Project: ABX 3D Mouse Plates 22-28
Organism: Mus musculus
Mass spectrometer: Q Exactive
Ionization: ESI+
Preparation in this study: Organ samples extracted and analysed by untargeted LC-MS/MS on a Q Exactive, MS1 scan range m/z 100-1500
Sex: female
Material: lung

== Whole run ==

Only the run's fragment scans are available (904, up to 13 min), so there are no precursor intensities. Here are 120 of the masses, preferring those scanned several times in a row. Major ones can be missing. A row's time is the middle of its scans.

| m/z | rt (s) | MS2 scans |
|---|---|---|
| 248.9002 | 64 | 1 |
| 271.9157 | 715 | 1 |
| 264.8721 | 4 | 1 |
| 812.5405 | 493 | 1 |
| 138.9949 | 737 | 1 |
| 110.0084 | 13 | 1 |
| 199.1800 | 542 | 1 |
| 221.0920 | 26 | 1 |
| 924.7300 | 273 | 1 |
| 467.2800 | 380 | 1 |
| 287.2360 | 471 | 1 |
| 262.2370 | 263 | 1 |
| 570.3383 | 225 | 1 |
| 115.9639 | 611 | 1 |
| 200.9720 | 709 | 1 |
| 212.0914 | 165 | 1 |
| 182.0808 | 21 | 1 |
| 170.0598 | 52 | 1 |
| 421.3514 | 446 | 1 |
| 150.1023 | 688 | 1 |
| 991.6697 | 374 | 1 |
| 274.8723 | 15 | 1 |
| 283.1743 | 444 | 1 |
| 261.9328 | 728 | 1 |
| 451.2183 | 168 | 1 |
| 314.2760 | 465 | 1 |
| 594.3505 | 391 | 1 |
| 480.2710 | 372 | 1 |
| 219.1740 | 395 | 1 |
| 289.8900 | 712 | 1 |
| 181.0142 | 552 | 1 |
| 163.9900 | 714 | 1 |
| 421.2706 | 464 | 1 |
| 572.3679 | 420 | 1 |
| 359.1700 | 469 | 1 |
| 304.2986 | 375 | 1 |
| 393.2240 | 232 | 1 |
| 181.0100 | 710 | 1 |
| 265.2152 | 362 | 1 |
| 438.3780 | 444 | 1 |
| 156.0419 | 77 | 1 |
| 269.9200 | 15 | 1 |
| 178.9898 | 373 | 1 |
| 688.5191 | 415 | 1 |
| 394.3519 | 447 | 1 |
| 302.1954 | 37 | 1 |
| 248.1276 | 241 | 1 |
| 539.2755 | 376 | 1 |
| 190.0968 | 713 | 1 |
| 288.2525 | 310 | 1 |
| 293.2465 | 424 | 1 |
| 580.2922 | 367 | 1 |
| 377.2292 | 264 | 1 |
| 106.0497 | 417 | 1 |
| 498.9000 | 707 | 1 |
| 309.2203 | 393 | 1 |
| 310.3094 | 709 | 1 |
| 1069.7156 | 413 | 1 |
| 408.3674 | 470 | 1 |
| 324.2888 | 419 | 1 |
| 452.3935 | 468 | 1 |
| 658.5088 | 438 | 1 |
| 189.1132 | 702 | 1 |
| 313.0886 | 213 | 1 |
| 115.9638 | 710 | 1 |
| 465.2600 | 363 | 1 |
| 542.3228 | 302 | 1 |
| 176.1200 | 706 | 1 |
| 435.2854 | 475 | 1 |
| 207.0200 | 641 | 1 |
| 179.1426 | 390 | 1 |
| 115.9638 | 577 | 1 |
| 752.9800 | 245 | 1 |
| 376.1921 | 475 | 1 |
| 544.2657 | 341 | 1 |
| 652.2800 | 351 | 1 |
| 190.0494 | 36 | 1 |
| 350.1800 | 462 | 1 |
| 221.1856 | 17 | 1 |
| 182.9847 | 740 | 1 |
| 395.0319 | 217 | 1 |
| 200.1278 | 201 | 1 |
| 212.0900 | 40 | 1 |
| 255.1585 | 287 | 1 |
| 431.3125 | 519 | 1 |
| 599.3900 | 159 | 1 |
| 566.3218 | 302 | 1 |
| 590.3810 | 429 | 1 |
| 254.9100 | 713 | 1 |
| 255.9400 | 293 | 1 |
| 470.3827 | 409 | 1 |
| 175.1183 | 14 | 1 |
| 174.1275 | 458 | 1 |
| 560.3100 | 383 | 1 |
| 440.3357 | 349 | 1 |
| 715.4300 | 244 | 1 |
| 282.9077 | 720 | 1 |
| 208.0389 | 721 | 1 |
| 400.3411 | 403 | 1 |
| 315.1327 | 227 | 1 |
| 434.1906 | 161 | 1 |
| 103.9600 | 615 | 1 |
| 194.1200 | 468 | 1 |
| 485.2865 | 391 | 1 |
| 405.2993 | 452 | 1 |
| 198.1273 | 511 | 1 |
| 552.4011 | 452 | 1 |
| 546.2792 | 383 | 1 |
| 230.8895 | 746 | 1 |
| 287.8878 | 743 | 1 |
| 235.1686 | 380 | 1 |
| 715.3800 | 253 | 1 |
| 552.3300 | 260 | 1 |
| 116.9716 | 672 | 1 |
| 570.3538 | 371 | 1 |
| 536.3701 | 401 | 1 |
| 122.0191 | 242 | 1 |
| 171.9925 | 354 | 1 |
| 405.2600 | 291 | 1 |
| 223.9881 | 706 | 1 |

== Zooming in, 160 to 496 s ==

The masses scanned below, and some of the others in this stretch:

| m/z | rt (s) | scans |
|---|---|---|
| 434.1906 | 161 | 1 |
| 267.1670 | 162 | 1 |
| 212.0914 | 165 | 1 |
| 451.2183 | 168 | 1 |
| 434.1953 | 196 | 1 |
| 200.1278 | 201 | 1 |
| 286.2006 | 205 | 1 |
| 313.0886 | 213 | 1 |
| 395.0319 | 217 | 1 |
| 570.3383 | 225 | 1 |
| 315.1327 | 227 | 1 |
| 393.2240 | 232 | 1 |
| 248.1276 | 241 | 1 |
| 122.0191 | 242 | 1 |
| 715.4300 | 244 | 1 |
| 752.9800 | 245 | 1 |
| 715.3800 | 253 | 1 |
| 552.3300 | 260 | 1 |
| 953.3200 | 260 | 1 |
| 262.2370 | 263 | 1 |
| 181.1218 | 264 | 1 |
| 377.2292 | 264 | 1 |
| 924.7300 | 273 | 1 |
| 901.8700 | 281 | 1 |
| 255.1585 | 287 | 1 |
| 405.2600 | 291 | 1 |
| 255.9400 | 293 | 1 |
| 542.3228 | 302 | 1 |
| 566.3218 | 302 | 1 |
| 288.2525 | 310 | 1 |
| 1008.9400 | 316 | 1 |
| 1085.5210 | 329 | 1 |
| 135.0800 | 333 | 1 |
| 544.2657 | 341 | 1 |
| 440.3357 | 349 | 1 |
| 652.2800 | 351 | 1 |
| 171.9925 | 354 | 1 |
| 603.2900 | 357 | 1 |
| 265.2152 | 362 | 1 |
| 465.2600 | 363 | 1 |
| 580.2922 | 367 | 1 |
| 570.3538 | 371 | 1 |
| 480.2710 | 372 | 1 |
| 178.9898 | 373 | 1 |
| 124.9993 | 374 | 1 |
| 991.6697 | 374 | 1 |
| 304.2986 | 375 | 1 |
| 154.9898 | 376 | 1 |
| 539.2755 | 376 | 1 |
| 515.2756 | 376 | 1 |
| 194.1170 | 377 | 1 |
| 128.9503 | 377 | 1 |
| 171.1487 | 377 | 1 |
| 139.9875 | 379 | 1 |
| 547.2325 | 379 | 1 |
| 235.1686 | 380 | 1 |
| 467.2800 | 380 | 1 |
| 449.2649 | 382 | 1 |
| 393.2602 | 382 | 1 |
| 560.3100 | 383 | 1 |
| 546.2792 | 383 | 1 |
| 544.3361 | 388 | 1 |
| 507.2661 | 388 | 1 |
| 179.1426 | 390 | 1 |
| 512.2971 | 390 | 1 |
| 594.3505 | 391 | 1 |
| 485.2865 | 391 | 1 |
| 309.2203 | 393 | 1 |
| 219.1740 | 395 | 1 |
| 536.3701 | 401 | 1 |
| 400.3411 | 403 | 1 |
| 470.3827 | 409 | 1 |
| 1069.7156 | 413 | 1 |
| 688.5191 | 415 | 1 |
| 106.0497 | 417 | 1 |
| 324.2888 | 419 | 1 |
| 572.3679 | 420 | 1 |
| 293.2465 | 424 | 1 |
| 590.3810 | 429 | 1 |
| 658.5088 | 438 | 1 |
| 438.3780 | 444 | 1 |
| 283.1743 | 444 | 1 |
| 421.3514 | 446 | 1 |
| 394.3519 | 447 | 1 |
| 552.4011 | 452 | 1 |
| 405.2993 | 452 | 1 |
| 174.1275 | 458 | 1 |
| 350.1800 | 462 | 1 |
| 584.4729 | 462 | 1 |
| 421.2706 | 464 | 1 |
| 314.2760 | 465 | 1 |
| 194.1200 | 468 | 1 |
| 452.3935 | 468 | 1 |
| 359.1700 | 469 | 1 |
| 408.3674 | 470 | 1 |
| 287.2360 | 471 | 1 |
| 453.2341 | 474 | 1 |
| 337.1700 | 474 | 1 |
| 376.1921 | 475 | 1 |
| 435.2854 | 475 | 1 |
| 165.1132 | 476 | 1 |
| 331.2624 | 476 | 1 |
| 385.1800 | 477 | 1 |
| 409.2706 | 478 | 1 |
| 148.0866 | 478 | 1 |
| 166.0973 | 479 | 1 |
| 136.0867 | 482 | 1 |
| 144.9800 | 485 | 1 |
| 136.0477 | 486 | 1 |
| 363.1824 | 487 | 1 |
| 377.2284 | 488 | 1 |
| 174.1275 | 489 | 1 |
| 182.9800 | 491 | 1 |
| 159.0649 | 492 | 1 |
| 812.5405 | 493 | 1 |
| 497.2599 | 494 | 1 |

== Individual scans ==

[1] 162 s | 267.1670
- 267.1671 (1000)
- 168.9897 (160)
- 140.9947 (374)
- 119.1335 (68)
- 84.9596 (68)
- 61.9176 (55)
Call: The ion is C12H24N2NaO3+. This ion alone may not settle the call.

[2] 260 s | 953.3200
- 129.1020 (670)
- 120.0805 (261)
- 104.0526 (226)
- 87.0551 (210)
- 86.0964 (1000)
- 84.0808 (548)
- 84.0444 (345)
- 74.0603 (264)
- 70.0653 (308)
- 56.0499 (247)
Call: By mass alone: 129.1020 C6H13N2O+, 120.0805 C8H10N+, 87.0551 C3H7N2O+, 86.0964 C5H12N+, 84.0808 C5H10N+, 84.0444 C4H6NO+, 74.0603 C3H8NO+, 70.0653 C4H8N+, 56.0499 C3H6N+.

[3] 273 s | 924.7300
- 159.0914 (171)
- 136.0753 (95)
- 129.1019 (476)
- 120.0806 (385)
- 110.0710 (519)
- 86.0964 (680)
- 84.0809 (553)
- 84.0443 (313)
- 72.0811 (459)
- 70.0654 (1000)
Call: By mass alone: 159.0914 C10H11N2+, 136.0753 C8H10NO+, 129.1019 C6H13N2O+, 120.0806 C8H10N+, 110.0710 C5H8N3+, 86.0964 C5H12N+, 84.0809 C5H10N+, 84.0443 C4H6NO+, 72.0811 C4H10N+, 70.0654 C4H8N+.

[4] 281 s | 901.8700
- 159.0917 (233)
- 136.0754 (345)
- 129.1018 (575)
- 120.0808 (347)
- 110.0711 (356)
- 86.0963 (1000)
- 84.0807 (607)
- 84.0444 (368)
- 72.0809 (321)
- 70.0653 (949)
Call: By mass alone: 159.0917 C10H11N2+, 136.0754 C8H10NO+, 120.0808 C8H10N+, 110.0711 C5H8N3+, 86.0963 C5H12N+, 84.0807 C5H10N+, 84.0444 C4H6NO+, 72.0809 C4H10N+, 70.0653 C4H8N+.

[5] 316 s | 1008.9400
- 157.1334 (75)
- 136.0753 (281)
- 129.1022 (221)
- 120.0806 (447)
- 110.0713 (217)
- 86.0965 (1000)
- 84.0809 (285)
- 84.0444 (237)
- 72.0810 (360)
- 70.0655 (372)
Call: By mass alone: 157.1334 C8H17N2O+, 136.0753 C8H10NO+, 129.1022 C6H13N2O+, 120.0806 C8H10N+, 110.0713 C5H8N3+, 86.0965 C5H12N+, 84.0809 C5H10N+, 84.0444 C4H6NO+, 72.0810 C4H10N+, 70.0655 C4H8N+.

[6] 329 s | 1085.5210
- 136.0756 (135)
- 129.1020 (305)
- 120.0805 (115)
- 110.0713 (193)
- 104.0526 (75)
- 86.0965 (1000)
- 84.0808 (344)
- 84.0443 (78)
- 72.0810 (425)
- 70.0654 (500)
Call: By mass alone: 136.0756 C8H10NO+, 129.1020 C6H13N2O+, 120.0805 C8H10N+, 110.0713 C5H8N3+, 86.0965 C5H12N+, 84.0808 C5H10N+, 84.0443 C4H6NO+, 72.0810 C4H10N+, 70.0654 C4H8N+.

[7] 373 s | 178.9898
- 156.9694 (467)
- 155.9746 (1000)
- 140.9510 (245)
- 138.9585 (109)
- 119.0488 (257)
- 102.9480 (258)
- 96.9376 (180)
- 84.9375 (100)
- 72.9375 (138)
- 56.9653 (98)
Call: Reads as inorganic or metal-containing ion.

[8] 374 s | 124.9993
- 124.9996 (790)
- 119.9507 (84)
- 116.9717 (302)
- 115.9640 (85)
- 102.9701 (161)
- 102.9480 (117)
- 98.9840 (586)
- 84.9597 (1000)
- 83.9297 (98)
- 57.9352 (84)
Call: Reads as inorganic or metal-containing ion.

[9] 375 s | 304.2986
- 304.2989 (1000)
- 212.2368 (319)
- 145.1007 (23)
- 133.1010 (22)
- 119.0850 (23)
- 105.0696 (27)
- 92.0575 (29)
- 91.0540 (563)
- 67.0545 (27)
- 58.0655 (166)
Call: [M]+ of C21H38N; probably Benzododecinium, CCCCCCCCCCCC[N+](C)(C)Cc1ccccc1 or a near isomer.
Peak assignments:
  304.2989 = C21H38N+ precursor
  212.2368 = C14H30N+
  145.1007 = C11H13+
  119.0850 = C9H11+
  105.0696 = C8H9+
  91.0540 = C7H7+
  67.0545 = C5H7+
  58.0655 = C3H8N+

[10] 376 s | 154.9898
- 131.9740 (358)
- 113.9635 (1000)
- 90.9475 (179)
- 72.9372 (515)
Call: Reads as inorganic or metal-containing ion.

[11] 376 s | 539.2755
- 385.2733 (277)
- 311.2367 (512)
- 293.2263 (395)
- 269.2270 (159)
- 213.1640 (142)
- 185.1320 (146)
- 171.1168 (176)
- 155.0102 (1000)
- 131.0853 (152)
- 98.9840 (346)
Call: Best ion formula, uncertain: C28H44O8P+. This ion alone may not settle the call.
Peak assignments:
  385.2733 = C25H37O3+
  311.2367 = C22H31O+
  293.2263 = C22H29+
  269.2270 = C20H29+
  213.1640 = C16H21+
  185.1320 = C14H17+
  171.1168 = C13H15+
  155.0102 = C3H8O5P+
  131.0853 = C10H11+
  98.9840 = H4O4P+

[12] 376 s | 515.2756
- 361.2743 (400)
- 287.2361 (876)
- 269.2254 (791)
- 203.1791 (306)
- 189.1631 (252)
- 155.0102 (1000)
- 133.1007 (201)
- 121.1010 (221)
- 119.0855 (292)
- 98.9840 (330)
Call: Best ion formula, uncertain: C26H44O8P+.
Peak assignments:
  361.2743 = C23H37O3+
  287.2361 = C20H31O+
  269.2254 = C20H29+
  203.1791 = C15H23+
  189.1631 = C14H21+
  155.0102 = C3H8O5P+
  133.1007 = C10H13+
  121.1010 = C9H13+
  119.0855 = C9H11+
  98.9840 = H4O4P+

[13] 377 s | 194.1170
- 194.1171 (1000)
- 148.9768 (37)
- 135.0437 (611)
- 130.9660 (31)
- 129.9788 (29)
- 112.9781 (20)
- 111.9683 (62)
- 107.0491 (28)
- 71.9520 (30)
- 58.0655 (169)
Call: The ion is C11H16NO2+. This scan alone may not settle the call.
Candidates for C11H16NO2 [M]+, with the chance of each:
  (4-carboxyphenyl)methyl-trimethylazanium, C[N+](C)(C)Cc1ccc(C(=O)O)cc1 (0.34)
  none of these (0.66)
Peak assignments:
  194.1171 = C11H16NO2+ precursor
  135.0437 = C8H7O2+
  107.0491 = C7H7O+
  58.0655 = C3H8N+

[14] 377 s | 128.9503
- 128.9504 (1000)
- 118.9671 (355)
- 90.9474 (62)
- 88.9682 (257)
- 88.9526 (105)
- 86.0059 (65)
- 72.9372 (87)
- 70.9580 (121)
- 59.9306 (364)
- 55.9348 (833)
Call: Reads as inorganic or metal-containing ion.

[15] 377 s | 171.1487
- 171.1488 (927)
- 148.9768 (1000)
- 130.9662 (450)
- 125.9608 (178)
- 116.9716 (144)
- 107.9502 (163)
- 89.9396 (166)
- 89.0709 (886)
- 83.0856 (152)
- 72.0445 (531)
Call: Best ion formula, uncertain: C9H19N2O+.

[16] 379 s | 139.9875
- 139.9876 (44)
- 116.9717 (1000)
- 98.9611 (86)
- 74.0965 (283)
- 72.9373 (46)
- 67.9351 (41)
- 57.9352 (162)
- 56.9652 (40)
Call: Reads as inorganic or metal-containing ion.

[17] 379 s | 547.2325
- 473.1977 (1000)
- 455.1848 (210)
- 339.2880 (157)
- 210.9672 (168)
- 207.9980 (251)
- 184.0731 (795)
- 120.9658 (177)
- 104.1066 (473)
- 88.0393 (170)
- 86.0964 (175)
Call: By mass alone: 104.1066 C5H14NO+, 88.0393 C3H6NO2+, 86.0964 C5H12N+.

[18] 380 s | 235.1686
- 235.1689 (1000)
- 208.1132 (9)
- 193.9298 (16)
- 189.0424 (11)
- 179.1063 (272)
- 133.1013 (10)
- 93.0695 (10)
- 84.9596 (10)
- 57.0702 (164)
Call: [M+H]+ of C15H22O2, probably 3,5-Ditert-butyl-4-hydroxybenzaldehyde, CC(C)(C)c1cc(C=O)cc(C(C)(C)C)c1O.
Candidates for C15H22O2 [M+H]+, with the chance of each:
  3,5-Ditert-butyl-4-hydroxybenzaldehyde, CC(C)(C)c1cc(C=O)cc(C(C)(C)C)c1O (0.87)
  3,5-Di-tert-butylsalicylaldehyde, CC(C)(C)c1cc(C=O)c(O)c(C(C)(C)C)c1 (0.06)
  none of these (0.07)
Peak assignments:
  235.1689 = C15H23O2+ precursor
  179.1063 = C11H15O2+ (piece *c1cc(C=O)cc(C(C)(C)C)c1O)
  57.0702 = C4H9+ (piece *C(C)(C)C)

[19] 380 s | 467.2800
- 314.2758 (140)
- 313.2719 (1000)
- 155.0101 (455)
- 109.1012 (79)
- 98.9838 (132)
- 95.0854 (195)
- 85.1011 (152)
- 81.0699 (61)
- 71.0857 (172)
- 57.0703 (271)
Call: By mass alone: 109.1012 C8H13+, 95.0854 C7H11+, 85.1011 C6H13+, 81.0699 C6H9+, 71.0857 C5H11+, 57.0703 C4H9+.

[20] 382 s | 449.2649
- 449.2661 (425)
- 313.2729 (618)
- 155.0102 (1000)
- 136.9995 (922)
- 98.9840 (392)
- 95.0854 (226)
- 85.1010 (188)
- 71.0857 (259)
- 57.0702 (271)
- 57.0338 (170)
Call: By mass alone: 95.0854 C7H11+, 85.1010 C6H13+, 71.0857 C5H11+, 57.0702 C4H9+, 57.0338 C3H5O+. Tentative formulas, best first: C22H42O7P+ 0.36.

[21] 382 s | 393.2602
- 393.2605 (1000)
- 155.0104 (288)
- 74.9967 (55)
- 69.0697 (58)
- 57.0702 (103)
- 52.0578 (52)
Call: A weak lead: MG 18:2;O, C21H38O5, [M+Na]+. This ion alone may not settle the call.
Peak assignments:
  393.2605 = C21H38NaO5+ precursor
  69.0697 = C5H9+
  57.0702 = C4H9+

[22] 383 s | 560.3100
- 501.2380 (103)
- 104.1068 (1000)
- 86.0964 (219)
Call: Likely the lipid LPC 18:1 (C26H52NO7P, [M+K]+).
Peak assignments:
  501.2380 = C23H43KO7P+
  104.1068 = C5H14NO+
  86.0964 = C5H12N+

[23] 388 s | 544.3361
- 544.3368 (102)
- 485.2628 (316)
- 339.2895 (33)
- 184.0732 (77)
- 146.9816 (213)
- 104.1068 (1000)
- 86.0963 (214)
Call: Appears at about the same time as scan 22, and together they fit one molecule, C26H52NO7P, as [M+K]+ there and [M+Na]+ here. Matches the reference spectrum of LPC 18:1: C26H52NO7P, ion [M+Na]+. The chain is known only by its carbons and double bonds. Belongs to lysophosphatidylcholine.
Peak assignments:
  544.3368 = C26H52NNaO7P+ precursor
  485.2628 = C23H43NaO7P+
  339.2895 = C21H39O3+
  146.9816 = C2H5NaO4P+
  104.1068 = C5H14NO+
  86.0963 = C5H12N+

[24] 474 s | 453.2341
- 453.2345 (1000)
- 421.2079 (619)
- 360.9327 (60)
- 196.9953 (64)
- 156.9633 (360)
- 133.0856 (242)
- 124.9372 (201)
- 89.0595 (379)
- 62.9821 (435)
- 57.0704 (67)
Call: Precursor loses CH4O to 421.2079. By mass alone: 133.0856 C6H13O3+, 89.0595 C4H9O2+, 57.0704 C4H9+.

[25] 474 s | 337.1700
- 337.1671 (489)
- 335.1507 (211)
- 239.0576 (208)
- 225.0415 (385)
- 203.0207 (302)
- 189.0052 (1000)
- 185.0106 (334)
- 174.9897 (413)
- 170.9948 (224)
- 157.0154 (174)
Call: Reads as nickel adduct ion (NiC15H35O2S+).

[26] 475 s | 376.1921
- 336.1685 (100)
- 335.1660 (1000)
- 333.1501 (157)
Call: Tentative formulas, best first: C21H30NO3S+ 0.21.

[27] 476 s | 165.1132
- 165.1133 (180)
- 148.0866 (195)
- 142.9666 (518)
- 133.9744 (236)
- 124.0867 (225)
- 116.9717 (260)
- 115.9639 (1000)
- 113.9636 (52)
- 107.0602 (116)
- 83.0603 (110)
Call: The ion is C8H13N4+. This scan alone may not settle the call. Some main peaks are unassigned, so the spectrum may be mixed.

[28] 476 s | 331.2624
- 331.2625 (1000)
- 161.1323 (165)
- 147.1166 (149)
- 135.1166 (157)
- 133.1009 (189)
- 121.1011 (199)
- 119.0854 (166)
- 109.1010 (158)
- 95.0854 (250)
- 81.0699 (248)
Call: A weak lead: FA 22:4;O, C22H36O3, [M+H-H2O]+.
Peak assignments:
  331.2625 = C22H35O2+ precursor
  161.1323 = C12H17+
  147.1166 = C11H15+
  135.1166 = C10H15+
  133.1009 = C10H13+
  121.1011 = C9H13+
  119.0854 = C9H11+
  109.1010 = C8H13+
  95.0854 = C7H11+
  81.0699 = C6H9+

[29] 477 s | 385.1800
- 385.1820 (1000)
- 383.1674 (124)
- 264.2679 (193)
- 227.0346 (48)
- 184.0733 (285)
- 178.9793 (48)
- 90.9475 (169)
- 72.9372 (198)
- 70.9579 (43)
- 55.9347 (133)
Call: Unknown.

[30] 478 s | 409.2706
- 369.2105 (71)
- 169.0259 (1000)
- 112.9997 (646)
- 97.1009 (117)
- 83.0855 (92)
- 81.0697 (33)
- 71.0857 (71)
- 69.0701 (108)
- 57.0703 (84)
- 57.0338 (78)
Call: C20H42O6P+; most likely C20H41O6P as [M+H]+. No structure assigned.
Candidates for C20H41O6P [M+H]+, with the chance of each:
  CCCCCCCCCCCCCCCC1OCC(COP(=O)(O)OC)O1 (in silico) (0.19)
  none of these (0.81)
Peak assignments:
  169.0259 = C4H10O5P+
  112.9997 = CH6O4P+
  97.1009 = C7H13+
  83.0855 = C6H11+
  71.0857 = C5H11+
  69.0701 = C5H9+
  57.0703 = C4H9+
  57.0338 = C3H5O+

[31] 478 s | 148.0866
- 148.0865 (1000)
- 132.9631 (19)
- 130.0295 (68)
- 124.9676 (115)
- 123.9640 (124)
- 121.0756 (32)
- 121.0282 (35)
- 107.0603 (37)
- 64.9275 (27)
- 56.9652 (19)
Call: Best ion formula, uncertain: C8H10N3+.

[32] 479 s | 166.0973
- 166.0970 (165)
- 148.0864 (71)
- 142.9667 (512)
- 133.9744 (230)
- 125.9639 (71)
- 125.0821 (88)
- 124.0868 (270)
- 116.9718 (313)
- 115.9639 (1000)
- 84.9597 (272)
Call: Best ion formula, uncertain: C8H12N3O+. This scan alone may not settle the call. Some main peaks are unassigned, so the spectrum may be mixed.

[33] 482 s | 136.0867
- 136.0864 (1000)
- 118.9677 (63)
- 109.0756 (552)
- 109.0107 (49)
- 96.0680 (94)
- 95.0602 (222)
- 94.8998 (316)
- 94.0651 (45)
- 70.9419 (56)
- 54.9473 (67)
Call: The ion is C7H10N3+. This scan alone may not settle the call.
Peak assignments:
  136.0864 = C7H10N3+ precursor
  109.0756 = C6H9N2+
  95.0602 = C5H7N2+
  94.0651 = C6H8N+

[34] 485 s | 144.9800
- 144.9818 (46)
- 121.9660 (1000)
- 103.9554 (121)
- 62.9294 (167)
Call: Reads as inorganic or metal-containing ion. This scan alone may not settle the call.

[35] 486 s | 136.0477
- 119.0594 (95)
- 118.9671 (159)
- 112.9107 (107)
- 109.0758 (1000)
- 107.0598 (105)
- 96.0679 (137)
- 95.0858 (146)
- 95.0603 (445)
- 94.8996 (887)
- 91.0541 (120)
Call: No annotation.

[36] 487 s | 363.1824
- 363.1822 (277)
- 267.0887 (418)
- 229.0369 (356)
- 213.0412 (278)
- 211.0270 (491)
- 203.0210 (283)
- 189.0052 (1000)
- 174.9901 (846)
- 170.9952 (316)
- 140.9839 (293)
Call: Reads as metal adduct ion.

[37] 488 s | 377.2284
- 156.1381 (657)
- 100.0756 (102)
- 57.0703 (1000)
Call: By mass alone: 156.1381 C9H18NO+, 100.0756 C5H10NO+, 57.0703 C4H9+.

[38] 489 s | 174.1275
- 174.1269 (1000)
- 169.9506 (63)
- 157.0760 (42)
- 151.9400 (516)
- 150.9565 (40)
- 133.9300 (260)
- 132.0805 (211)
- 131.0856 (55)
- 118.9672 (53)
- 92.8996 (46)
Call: The ion is C12H16N+. This scan alone may not settle the call.

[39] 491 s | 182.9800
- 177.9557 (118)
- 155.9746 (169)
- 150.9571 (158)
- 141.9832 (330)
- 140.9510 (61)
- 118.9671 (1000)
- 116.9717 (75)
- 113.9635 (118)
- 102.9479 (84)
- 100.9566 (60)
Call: Reads as inorganic or metal-containing ion.

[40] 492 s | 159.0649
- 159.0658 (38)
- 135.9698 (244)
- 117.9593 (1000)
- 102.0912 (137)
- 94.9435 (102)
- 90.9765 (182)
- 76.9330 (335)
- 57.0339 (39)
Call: Reads as inorganic or metal-containing ion. This scan alone may not settle the call.

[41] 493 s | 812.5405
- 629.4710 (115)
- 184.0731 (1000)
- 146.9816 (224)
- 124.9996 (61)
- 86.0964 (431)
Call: C44H79NO10P+; most likely C44H78NO10P as [M+H]+. No structure assigned. Likely class: Glycerophospholipids.
Peak assignments:
  184.0731 = C5H15NO4P+
  124.9996 = C2H6O4P+
  86.0964 = C5H12N+

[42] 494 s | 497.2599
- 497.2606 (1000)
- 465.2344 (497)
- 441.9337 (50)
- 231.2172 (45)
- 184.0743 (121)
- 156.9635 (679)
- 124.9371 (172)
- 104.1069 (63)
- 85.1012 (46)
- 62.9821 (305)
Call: Precursor loses CH4O to 465.2344. By mass alone: 104.1069 C5H14NO+, 85.1012 C6H13+.

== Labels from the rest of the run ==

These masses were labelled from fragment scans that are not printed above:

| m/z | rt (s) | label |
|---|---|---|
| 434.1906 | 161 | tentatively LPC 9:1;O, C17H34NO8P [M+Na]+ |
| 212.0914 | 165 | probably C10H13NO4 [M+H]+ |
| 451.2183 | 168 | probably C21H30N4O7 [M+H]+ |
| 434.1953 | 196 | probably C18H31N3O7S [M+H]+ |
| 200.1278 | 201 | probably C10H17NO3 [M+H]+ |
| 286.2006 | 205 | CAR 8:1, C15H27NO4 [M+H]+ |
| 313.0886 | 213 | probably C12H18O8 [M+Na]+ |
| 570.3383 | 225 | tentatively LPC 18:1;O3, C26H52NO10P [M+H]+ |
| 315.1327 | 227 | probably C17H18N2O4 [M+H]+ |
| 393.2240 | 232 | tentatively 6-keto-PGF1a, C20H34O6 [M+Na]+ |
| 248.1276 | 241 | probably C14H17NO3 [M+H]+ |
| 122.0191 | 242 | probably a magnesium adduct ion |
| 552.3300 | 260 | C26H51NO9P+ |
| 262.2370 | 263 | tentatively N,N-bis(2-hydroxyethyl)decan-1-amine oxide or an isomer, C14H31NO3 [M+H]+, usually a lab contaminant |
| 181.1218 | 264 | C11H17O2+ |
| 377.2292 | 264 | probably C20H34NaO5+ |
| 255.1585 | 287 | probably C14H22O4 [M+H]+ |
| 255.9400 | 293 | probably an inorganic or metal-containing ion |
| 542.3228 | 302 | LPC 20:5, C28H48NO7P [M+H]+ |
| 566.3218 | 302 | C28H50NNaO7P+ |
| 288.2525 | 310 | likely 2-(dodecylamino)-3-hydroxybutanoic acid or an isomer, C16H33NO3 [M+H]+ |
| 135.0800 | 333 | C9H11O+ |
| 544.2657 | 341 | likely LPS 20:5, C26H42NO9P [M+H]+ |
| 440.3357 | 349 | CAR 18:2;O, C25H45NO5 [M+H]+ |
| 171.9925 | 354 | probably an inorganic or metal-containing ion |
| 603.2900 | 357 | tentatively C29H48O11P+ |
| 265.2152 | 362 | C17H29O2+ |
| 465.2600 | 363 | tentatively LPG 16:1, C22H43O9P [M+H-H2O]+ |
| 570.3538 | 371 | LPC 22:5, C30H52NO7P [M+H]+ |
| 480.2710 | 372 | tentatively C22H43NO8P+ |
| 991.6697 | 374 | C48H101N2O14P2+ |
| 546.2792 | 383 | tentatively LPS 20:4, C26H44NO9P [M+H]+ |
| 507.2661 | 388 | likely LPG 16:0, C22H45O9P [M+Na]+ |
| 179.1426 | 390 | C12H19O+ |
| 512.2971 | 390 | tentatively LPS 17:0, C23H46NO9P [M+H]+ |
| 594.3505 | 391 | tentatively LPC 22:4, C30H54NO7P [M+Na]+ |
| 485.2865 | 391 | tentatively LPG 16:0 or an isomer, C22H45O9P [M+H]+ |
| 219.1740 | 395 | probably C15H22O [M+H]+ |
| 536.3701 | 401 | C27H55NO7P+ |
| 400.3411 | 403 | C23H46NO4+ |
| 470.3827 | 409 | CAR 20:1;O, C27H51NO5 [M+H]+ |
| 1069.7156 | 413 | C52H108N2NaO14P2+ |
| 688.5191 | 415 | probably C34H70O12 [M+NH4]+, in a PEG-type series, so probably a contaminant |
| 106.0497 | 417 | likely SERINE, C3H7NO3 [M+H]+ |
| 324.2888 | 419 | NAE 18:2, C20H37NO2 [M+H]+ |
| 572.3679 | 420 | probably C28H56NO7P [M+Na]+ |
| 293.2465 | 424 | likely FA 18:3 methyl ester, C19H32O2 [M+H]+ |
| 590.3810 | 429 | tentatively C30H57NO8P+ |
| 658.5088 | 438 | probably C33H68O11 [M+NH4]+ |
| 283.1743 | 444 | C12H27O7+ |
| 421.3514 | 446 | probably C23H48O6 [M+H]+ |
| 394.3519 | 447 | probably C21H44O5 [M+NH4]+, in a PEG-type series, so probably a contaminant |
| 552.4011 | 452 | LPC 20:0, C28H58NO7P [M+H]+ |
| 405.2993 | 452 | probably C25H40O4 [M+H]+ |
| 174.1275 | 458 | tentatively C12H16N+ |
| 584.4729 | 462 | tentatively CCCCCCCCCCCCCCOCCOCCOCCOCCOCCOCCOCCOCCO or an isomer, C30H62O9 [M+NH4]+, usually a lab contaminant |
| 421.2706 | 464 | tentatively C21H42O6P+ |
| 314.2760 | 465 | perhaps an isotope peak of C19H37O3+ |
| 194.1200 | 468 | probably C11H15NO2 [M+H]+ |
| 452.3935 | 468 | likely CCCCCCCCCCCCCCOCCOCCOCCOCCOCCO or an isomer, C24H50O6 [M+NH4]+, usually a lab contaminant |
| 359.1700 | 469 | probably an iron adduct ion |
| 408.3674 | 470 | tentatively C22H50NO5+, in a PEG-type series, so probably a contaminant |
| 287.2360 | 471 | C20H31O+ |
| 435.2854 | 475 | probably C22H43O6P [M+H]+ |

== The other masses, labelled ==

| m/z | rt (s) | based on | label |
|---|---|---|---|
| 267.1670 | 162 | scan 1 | probably C12H24N2NaO3+ |
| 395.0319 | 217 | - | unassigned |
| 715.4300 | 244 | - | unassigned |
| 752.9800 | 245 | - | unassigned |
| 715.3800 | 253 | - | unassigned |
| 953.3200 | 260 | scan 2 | unassigned |
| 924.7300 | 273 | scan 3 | unassigned |
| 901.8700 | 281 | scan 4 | unassigned |
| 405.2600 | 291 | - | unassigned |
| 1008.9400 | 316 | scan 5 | unassigned |
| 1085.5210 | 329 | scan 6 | unassigned |
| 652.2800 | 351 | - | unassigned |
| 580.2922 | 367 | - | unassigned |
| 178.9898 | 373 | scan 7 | probably an inorganic or metal-containing ion |
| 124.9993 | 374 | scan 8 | probably an inorganic or metal-containing ion |
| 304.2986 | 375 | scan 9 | likely Benzododecinium or an isomer, C21H38N [M]+, usually a lab contaminant |
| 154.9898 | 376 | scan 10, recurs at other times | probably an inorganic or metal-containing ion (perhaps background, or a peak's tail) |
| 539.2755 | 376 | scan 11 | tentatively C28H44O8P+ |
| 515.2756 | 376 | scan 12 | tentatively C26H44O8P+ |
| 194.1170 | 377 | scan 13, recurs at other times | probably C11H16NO2+ (perhaps background, or a peak's tail) |
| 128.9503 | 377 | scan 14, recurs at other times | probably an inorganic or metal-containing ion (perhaps background, or a peak's tail) |
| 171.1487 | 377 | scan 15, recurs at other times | tentatively C9H19N2O+ (perhaps background, or a peak's tail) |
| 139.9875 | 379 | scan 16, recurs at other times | probably an inorganic or metal-containing ion (perhaps background, or a peak's tail) |
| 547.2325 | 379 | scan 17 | unassigned |
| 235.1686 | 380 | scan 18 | likely 3,5-Ditert-butyl-4-hydroxybenzaldehyde, C15H22O2 [M+H]+, usually a lab contaminant |
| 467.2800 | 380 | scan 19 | unassigned |
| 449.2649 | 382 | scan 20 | unassigned |
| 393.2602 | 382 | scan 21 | tentatively MG 18:2;O, C21H38O5 [M+Na]+ |
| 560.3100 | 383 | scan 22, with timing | probably [M+K]+ of the molecule that gives 544.3361 (putatively LPC 18:1) |
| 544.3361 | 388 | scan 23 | putatively LPC 18:1, C26H52NO7P [M+Na]+ |
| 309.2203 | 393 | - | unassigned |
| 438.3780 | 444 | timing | probably [M+NH4]+ of the molecule that gives 421.3514 (C23H48O6) |
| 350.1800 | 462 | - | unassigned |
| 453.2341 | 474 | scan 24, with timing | probably [M+2Na-H]+ of the molecule that gives 409.2706 (C20H41O6P) |
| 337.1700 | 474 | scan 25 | probably a nickel adduct ion |
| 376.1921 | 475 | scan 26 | unassigned |
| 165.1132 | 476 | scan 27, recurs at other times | probably C8H13N4+ (the spectrum may be mixed) (perhaps background, or a peak's tail) |
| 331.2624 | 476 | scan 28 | tentatively FA 22:4;O, C22H36O3 [M+H-H2O]+ |
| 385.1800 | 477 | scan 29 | unassigned |
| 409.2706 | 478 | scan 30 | probably C20H41O6P [M+H]+ |
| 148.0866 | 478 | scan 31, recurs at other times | tentatively C8H10N3+ (perhaps background, or a peak's tail) |
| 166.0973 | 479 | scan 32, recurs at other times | tentatively C8H12N3O+ (the spectrum may be mixed) (perhaps background, or a peak's tail) |
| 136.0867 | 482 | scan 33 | probably C7H10N3+ |
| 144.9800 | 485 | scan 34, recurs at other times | probably an inorganic or metal-containing ion (perhaps background, or a peak's tail) |
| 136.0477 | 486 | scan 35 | unassigned |
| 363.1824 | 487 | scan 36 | probably a metal adduct ion |
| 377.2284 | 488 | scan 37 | unassigned |
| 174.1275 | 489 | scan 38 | probably C12H16N+ |
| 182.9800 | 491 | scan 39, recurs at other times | probably an inorganic or metal-containing ion (perhaps background, or a peak's tail) |
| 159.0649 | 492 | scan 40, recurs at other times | probably an inorganic or metal-containing ion (perhaps background, or a peak's tail) |
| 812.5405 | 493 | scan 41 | probably C44H78NO10P [M+H]+ |
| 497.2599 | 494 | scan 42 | unassigned |

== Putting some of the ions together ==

- At 388 s, 2 masses probably come from one molecule, putatively LPC 18:1 (C26H52NO7P): 544.3361 [M+Na]+ and 560.3100 [M+K]+.
- At 446 s, 2 masses probably come from one molecule, C23H48O6: 421.3514 [M+H]+ and 438.3780 [M+NH4]+.
- At 478 s, 2 masses probably come from one molecule, C20H41O6P: 409.2706 [M+H]+ and 453.2341 [M+2Na-H]+.